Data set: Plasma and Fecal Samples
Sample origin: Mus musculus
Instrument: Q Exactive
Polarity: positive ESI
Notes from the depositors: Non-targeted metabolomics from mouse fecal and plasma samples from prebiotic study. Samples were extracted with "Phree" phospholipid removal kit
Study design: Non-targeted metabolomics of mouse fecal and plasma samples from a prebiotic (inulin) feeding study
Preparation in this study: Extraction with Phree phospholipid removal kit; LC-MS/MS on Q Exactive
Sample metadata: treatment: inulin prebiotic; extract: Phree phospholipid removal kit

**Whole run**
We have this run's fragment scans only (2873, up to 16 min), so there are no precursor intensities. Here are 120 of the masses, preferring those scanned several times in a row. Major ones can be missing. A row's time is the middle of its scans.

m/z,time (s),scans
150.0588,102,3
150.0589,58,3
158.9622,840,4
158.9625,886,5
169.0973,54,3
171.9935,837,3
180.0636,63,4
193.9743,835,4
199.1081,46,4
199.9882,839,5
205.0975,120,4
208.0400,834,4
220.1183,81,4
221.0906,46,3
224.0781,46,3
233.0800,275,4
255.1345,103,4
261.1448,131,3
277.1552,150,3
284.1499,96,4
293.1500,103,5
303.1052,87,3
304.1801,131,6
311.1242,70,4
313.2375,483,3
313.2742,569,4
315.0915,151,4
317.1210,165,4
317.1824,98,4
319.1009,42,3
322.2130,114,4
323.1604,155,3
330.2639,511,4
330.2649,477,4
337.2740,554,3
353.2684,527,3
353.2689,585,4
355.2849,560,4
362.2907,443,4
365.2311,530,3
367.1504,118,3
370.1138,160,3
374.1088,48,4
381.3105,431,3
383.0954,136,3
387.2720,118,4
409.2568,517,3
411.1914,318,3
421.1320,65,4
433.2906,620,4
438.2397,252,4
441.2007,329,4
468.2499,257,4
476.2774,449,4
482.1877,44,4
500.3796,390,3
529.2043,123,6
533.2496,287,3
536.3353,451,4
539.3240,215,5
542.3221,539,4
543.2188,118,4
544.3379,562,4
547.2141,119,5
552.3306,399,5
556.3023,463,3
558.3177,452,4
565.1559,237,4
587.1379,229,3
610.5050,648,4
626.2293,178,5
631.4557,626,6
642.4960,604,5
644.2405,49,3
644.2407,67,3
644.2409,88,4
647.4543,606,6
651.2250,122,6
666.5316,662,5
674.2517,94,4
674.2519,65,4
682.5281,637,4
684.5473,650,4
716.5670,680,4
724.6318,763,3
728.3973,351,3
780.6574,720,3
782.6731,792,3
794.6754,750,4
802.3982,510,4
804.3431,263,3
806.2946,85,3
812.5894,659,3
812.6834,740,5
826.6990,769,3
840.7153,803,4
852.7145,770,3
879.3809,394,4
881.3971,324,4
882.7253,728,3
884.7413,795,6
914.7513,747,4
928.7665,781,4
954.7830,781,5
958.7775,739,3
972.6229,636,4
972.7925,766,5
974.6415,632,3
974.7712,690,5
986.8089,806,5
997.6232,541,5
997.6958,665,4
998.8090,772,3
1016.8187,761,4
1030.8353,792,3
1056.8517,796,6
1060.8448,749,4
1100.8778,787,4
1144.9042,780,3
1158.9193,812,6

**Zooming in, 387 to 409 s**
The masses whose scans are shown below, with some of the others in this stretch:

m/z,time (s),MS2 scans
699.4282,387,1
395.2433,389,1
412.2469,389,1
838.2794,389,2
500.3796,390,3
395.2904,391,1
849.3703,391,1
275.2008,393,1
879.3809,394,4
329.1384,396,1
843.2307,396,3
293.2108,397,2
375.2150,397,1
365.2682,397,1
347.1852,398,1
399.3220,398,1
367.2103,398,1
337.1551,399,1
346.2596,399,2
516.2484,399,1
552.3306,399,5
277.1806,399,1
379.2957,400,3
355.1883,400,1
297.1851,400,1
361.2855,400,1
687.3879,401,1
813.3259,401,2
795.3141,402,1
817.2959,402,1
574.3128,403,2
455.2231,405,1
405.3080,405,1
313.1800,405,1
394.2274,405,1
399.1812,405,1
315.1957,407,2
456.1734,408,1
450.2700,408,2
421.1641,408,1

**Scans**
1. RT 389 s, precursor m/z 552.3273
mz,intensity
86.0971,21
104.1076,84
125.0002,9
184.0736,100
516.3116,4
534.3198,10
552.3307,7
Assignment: A weak lead: LPC 18:2;O2, C26H50NO9P, [M+H]+. Estimated probability 0.91.
Peak assignments: 552.3307: precursor; 534.3198: C26H49NO8P+; 184.0736: C5H15NO4P+; 125.0002: C2H6O4P+; 104.1076: C5H14NO+; 86.0971: C5H12N+

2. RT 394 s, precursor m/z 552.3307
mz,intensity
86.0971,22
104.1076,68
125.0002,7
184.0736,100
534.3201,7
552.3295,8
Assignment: A weak lead: LPC 18:2;O2, C26H50NO9P, [M+H]+. Estimated probability 0.91.
Peak assignments: 552.3295: precursor; 534.3201: C26H49NO8P+; 184.0736: C5H15NO4P+; 125.0002: C2H6O4P+; 104.1076: C5H14NO+; 86.0971: C5H12N+

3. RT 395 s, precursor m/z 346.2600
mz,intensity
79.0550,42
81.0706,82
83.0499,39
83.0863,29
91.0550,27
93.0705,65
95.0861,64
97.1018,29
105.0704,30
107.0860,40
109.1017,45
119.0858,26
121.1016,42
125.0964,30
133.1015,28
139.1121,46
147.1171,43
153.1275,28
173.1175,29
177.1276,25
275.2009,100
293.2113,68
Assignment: A weak lead: FA 18:2;O3, C18H32O5, [M+NH4]+. Estimated probability 0.67.
Peak assignments: 293.2113: C18H29O3+; 275.2009: C18H27O2+; 177.1276: C12H17O+; 173.1175: C9H17O3+; 153.1275: C10H17O+; 147.1171: C11H15+; 139.1121: C9H15O+; 133.1015: C10H13+; 125.0964: C8H13O+; 121.1016: C9H13+; 119.0858: C9H11+; 109.1017: C8H13+; 107.0860: C8H11+; 105.0704: C8H9+; 97.1018: C7H13+; 95.0861: C7H11+; 93.0705: C7H9+; 91.0550: C7H7+; 83.0863: C6H11+; 83.0499: C5H7O+; 81.0706: C6H9+; 79.0550: C6H7+

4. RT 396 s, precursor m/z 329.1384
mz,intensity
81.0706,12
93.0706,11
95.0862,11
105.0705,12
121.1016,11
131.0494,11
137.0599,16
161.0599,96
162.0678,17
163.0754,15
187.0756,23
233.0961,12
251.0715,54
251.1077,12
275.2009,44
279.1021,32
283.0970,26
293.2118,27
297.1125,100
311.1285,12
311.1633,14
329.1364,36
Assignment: Ion formula C19H21O5+; adduct and structure open. Estimated probability 0.98.
Peak assignments: 329.1364: precursor; 311.1285: C19H19O4+; 297.1125: C18H17O4+; 283.0970: C17H15O4+; 279.1021: C18H15O3+; 251.1077: C17H15O2+; 251.0715: C16H11O3+; 233.0961: C17H13O+; 187.0756: C12H11O2+; 163.0754: C10H11O2+; 162.0678: C10H10O2+•; 161.0599: C10H9O2+; 137.0599: C8H9O2+; 131.0494: C9H7O+; 121.1016: C9H13+; 105.0705: C8H9+; 95.0862: C7H11+; 93.0706: C7H9+; 81.0706: C6H9+

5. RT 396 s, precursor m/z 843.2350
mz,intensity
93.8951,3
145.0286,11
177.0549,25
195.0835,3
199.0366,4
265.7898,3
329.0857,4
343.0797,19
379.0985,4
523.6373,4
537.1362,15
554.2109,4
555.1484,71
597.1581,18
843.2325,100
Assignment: Tentatively COc1cc(C=CC(=O)OCC2OC(COC(C)=O)(OC3OC(COC(C)=O)C(O)C(O)C3OC(C)=O)C(OC(=O)C=Cc3ccc(O)c(OC)c3)C2O)ccc1O or a related isomer (C38H44O20, [M+Na]+). Estimated probability 0.52.
Peak assignments: 843.2325: precursor; 597.1581: C28H30NaO13+; 537.1362: C26H26NaO11+; 379.0985: C25H15O4+; 343.0797: C16H16NaO7+; 329.0857: C12H18NaO9+; 199.0366: C10H8NaO3+; 177.0549: C10H9O3+; 145.0286: C9H5O2+

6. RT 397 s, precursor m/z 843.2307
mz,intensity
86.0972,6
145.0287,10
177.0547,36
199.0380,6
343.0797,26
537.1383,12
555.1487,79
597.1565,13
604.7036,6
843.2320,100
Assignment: Tentatively COc1cc(C=CC(=O)OCC2OC(COC(C)=O)(OC3OC(COC(C)=O)C(O)C(O)C3OC(C)=O)C(OC(=O)C=Cc3ccc(O)c(OC)c3)C2O)ccc1O or a related isomer (C38H44O20, [M+Na]+). Estimated probability 0.53. Class: Carboxylic acids and derivatives.
Peak assignments: 843.2320: precursor; 597.1565: C28H30NaO13+; 343.0797: C16H16NaO7+; 199.0380: C10H8NaO3+; 177.0547: C10H9O3+; 145.0287: C9H5O2+

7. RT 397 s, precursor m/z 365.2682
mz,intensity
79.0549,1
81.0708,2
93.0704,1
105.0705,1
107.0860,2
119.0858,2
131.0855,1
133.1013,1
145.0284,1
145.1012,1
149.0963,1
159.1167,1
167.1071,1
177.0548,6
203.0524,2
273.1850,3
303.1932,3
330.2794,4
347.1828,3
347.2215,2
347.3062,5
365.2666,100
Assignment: By mass alone: 159.1167 C12H15+, 145.1012 C11H13+, 133.1013 C10H13+, 131.0855 C10H11+, 119.0858 C9H11+, 107.0860 C8H11+, 105.0705 C8H9+, 93.0704 C7H9+, 81.0708 C6H9+, 79.0549 C6H7+.

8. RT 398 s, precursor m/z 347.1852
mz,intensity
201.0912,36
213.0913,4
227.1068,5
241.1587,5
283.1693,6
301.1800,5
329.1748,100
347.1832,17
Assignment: Ion formula C20H27O5+; adduct and structure open. Estimated probability 1.00.
Peak assignments: 347.1832: precursor; 329.1748: C20H25O4+; 301.1800: C19H25O3+; 283.1693: C19H23O2+; 241.1587: C17H21O+; 227.1068: C15H15O2+; 201.0912: C13H13O2+

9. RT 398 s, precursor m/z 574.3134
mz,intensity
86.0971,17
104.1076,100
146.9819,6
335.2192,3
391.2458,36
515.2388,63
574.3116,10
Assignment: Appears at about the same time as scan 1, and the two masses fit one molecule, C26H50NO9P, as [M+H]+ there and [M+Na]+ here. A weak lead: LPC 18:2;O2, C26H50NO9P, [M+Na]+. Estimated probability 0.80.
Peak assignments: 574.3116: precursor; 515.2388: C23H41NaO9P+; 391.2458: C21H36NaO5+; 146.9819: C2H5NaO4P+; 104.1076: C5H14NO+; 86.0971: C5H12N+

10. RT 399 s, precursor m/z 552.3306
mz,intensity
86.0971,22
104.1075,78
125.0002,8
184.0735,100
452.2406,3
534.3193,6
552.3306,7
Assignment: A weak lead: LPC 18:2;O2, C26H50NO9P, [M+H]+. Estimated probability 0.91.
Peak assignments: 552.3306: precursor; 534.3193: C26H49NO8P+; 184.0735: C5H15NO4P+; 125.0002: C2H6O4P+; 104.1075: C5H14NO+; 86.0971: C5H12N+

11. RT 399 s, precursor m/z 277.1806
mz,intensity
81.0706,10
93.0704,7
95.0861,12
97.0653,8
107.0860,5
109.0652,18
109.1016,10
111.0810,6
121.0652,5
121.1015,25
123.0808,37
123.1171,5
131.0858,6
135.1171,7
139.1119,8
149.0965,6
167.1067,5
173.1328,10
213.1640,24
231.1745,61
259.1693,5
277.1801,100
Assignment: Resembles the [M+H-H2O]+ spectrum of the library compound (C=C1CCC2C(C)(C(=O)O)CCCC2(C)C1CCC(=CCO)CO, m/z 319.2268); the precursor differs by -C3H6. That gives C17H25O3+. The formula is firmer than the structure.
Peak assignments: 277.1801: precursor; 259.1693: C17H23O2+; 231.1745: C16H23O+; 213.1640: C16H21+; 173.1328: C13H17+; 149.0965: C10H13O+; 135.1171: C10H15+; 131.0858: C10H11+; 123.1171: C9H15+; 123.0808: C8H11O+; 121.1015: C9H13+; 121.0652: C8H9O+; 109.1016: C8H13+; 109.0652: C7H9O+; 107.0860: C8H11+; 97.0653: C6H9O+; 95.0861: C7H11+; 93.0704: C7H9+; 81.0706: C6H9+

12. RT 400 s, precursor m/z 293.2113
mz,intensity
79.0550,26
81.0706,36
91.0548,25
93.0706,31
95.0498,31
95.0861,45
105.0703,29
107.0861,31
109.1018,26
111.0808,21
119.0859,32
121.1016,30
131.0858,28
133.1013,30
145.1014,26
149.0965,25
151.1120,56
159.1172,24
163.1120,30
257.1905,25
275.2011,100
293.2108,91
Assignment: Ion formula C18H29O3+; adduct and structure open. Estimated probability 1.00.
Peak assignments: 293.2108: precursor; 275.2011: C18H27O2+; 257.1905: C18H25O+; 163.1120: C11H15O+; 159.1172: C12H15+; 151.1120: C10H15O+; 149.0965: C10H13O+; 145.1014: C11H13+; 133.1013: C10H13+; 131.0858: C10H11+; 121.1016: C9H13+; 119.0859: C9H11+; 111.0808: C7H11O+; 109.1018: C8H13+; 107.0861: C8H11+; 105.0703: C8H9+; 95.0861: C7H11+; 95.0498: C6H7O+; 93.0706: C7H9+; 91.0548: C7H7+; 81.0706: C6H9+; 79.0550: C6H7+

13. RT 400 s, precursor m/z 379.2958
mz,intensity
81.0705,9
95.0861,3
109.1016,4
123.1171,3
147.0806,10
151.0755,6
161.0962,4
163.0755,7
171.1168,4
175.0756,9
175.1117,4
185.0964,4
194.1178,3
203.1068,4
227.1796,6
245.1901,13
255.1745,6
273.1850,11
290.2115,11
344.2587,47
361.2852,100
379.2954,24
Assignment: Ion C22H39N2O3+, likely [M+H]+ of C22H38N2O3; structure open. Estimated probability 0.91.
Peak assignments: 379.2954: precursor; 361.2852: C22H37N2O2+; 344.2587: C22H34NO2+; 290.2115: C18H28NO2+; 245.1901: C17H25O+; 175.1117: C12H15O+; 175.0756: C11H11O2+; 163.0755: C10H11O2+; 151.0755: C9H11O2+; 147.0806: C10H11O+; 81.0705: C6H9+

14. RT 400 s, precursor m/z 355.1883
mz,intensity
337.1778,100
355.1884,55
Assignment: Ion C20H28NaO4+, likely [M+Na]+ of C20H28O4; structure open. This scan alone may not settle the call. Estimated probability 0.90.
Peak assignments: 355.1884: precursor; 337.1778: C20H26NaO3+

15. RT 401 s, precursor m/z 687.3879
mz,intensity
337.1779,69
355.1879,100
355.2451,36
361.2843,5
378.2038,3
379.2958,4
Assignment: Comes out with scan 14, and together they fit one molecule, C20H28O4, as [M+Na]+ there and [2M+Na]+ here. The ion is then C40H56NaO8+.
Peak assignments: 355.2451: C18H36NaO5+; 355.1879: C20H28NaO4+; 337.1779: C20H26NaO3+

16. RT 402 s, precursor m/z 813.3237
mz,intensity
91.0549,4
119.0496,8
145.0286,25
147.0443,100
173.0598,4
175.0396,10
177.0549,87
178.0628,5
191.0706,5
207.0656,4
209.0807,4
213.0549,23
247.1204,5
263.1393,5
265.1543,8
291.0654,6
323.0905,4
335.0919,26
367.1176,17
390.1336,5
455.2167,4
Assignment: Ion formula probably C44H49N2O13+. This ion alone may not settle the call. Estimated probability 0.67.
Peak assignments: 390.1336: C23H20NO5+; 367.1176: C21H19O6+; 335.0919: C20H15O5+; 291.0654: C18H11O4+; 265.1543: C14H21N2O3+; 263.1393: C14H19N2O3+; 213.0549: C13H9O3+; 207.0656: C11H11O4+; 191.0706: C11H11O3+; 177.0549: C10H9O3+; 175.0396: C10H7O3+; 147.0443: C9H7O2+; 145.0286: C9H5O2+; 119.0496: C8H7O+

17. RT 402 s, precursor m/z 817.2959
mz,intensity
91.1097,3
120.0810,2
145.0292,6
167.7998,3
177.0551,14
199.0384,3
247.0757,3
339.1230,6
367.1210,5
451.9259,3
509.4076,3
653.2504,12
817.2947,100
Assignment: Ion formula probably C44H46N2NaO12+. This ion alone may not settle the call. Estimated probability 0.69.
Peak assignments: 817.2947: precursor; 339.1230: C20H19O5+; 247.0757: C17H11O2+; 177.0551: C10H9O3+; 145.0292: C9H5O2+; 120.0810: C8H10N+

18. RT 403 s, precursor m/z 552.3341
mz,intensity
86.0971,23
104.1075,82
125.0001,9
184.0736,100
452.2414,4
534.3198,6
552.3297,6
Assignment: A weak lead: LPC 18:2;O2, C26H50NO9P, [M+H]+. Estimated probability 0.91.
Peak assignments: 552.3297: precursor; 534.3198: C26H49NO8P+; 184.0736: C5H15NO4P+; 125.0001: C2H6O4P+; 104.1075: C5H14NO+; 86.0971: C5H12N+

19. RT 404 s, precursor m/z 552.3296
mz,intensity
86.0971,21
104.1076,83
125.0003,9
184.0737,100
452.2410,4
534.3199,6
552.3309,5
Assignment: A weak lead: LPC 18:2;O2, C26H50NO9P, [M+H]+. Estimated probability 0.91.
Peak assignments: 552.3309: precursor; 534.3199: C26H49NO8P+; 452.2410: C20H39NO8P+; 184.0737: C5H15NO4P+; 125.0003: C2H6O4P+; 104.1076: C5H14NO+; 86.0971: C5H12N+

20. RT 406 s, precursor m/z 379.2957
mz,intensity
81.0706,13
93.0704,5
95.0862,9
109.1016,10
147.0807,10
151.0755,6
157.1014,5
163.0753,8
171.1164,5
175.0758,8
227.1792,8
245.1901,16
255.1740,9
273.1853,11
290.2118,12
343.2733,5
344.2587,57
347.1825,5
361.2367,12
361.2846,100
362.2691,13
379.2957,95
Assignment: Ion C22H39N2O3+, likely [M+H]+ of C22H38N2O3; structure open. Estimated probability 0.89.
Peak assignments: 379.2957: precursor; 362.2691: C22H36NO3+; 361.2846: C22H37N2O2+; 344.2587: C22H34NO2+; 290.2118: C18H28NO2+; 245.1901: C17H25O+; 175.0758: C11H11O2+; 171.1164: C13H15+; 163.0753: C10H11O2+; 157.1014: C12H13+; 151.0755: C9H11O2+; 147.0807: C10H11O+; 109.1016: C8H13+; 95.0862: C7H11+; 93.0704: C7H9+; 81.0706: C6H9+

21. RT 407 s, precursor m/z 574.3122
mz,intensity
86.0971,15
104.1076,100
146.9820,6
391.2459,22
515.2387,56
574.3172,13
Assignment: This mass peaks at the same time as that of scan 1, and the two masses fit one molecule, C26H50NO9P, as [M+H]+ there and [M+Na]+ here. A weak lead: LPC 18:2;O2, C26H50NO9P, [M+Na]+. Estimated probability 0.80.
Peak assignments: 574.3172: precursor; 515.2387: C23H41NaO9P+; 391.2459: C21H36NaO5+; 146.9820: C2H5NaO4P+; 104.1076: C5H14NO+; 86.0971: C5H12N+

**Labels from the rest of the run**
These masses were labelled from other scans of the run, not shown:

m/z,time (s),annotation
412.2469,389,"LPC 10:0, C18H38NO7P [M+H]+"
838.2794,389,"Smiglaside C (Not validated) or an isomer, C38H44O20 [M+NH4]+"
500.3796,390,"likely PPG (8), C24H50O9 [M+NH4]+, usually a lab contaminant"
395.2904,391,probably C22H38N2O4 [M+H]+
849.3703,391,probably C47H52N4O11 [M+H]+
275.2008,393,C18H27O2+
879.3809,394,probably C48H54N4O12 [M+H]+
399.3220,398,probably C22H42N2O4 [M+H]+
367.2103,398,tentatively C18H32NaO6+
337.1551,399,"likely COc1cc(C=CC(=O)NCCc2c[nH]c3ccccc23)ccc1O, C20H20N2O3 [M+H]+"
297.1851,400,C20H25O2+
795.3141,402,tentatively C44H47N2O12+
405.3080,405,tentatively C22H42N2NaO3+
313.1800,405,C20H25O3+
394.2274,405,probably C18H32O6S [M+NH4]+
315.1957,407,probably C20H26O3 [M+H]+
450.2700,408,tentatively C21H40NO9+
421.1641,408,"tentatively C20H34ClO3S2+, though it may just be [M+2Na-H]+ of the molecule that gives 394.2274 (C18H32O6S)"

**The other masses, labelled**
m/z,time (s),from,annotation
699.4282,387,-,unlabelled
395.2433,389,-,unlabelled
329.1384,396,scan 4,C19H21O5+
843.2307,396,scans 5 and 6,"tentatively COc1cc(C=CC(=O)OCC2OC(COC(C)=O)(OC3OC(COC(C)=O)C(O)C(O)C3OC(C)=O)C(OC(=O)C=Cc3ccc(O)c(OC)c3)C2O)ccc1O or an isomer, C38H44O20 [M+Na]+"
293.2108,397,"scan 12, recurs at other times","C18H29O3+ (perhaps background, or a peak's tail)"
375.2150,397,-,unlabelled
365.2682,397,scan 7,unlabelled
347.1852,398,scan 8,C20H27O5+
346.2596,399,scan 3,"tentatively FA 18:2;O3, C18H32O5 [M+NH4]+"
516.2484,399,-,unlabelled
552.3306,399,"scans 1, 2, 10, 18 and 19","tentatively LPC 18:2;O2, C26H50NO9P [M+H]+"
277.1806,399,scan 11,C17H25O3+
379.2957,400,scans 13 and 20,probably C22H38N2O3 [M+H]+
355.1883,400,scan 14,probably C20H28O4 [M+Na]+
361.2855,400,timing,probably [M+H-H2O]+ of the molecule that gives 379.2957 (C22H38N2O3)
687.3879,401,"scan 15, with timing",probably [2M+Na]+ of the molecule that gives 355.1883 (C20H28O4)
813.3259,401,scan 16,tentatively C44H49N2O13+
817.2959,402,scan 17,tentatively C44H46N2NaO12+
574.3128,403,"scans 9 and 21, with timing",probably [M+Na]+ of the molecule that gives 552.3306 (tentatively LPC 18:2;O2)
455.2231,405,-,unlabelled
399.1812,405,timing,probably [M+Na]+ of the molecule that gives 394.2274 (C18H32O6S)
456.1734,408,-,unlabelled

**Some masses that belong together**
- At 399 s, 2 masses probably come from one molecule, tentatively LPC 18:2;O2 (C26H50NO9P): 552.3306 [M+H]+ and 574.3128 [M+Na]+.
- At 400 s, 2 masses probably come from one molecule, C22H38N2O3: 379.2957 [M+H]+ and 361.2855 [M+H-H2O]+.
- At 400 s, 2 masses probably come from one molecule, C20H28O4: 355.1883 [M+Na]+ and 687.3879 [2M+Na]+.
- At 405 s, 2 masses probably come from one molecule, C18H32O6S: 394.2274 [M+NH4]+ and 399.1812 [M+Na]+.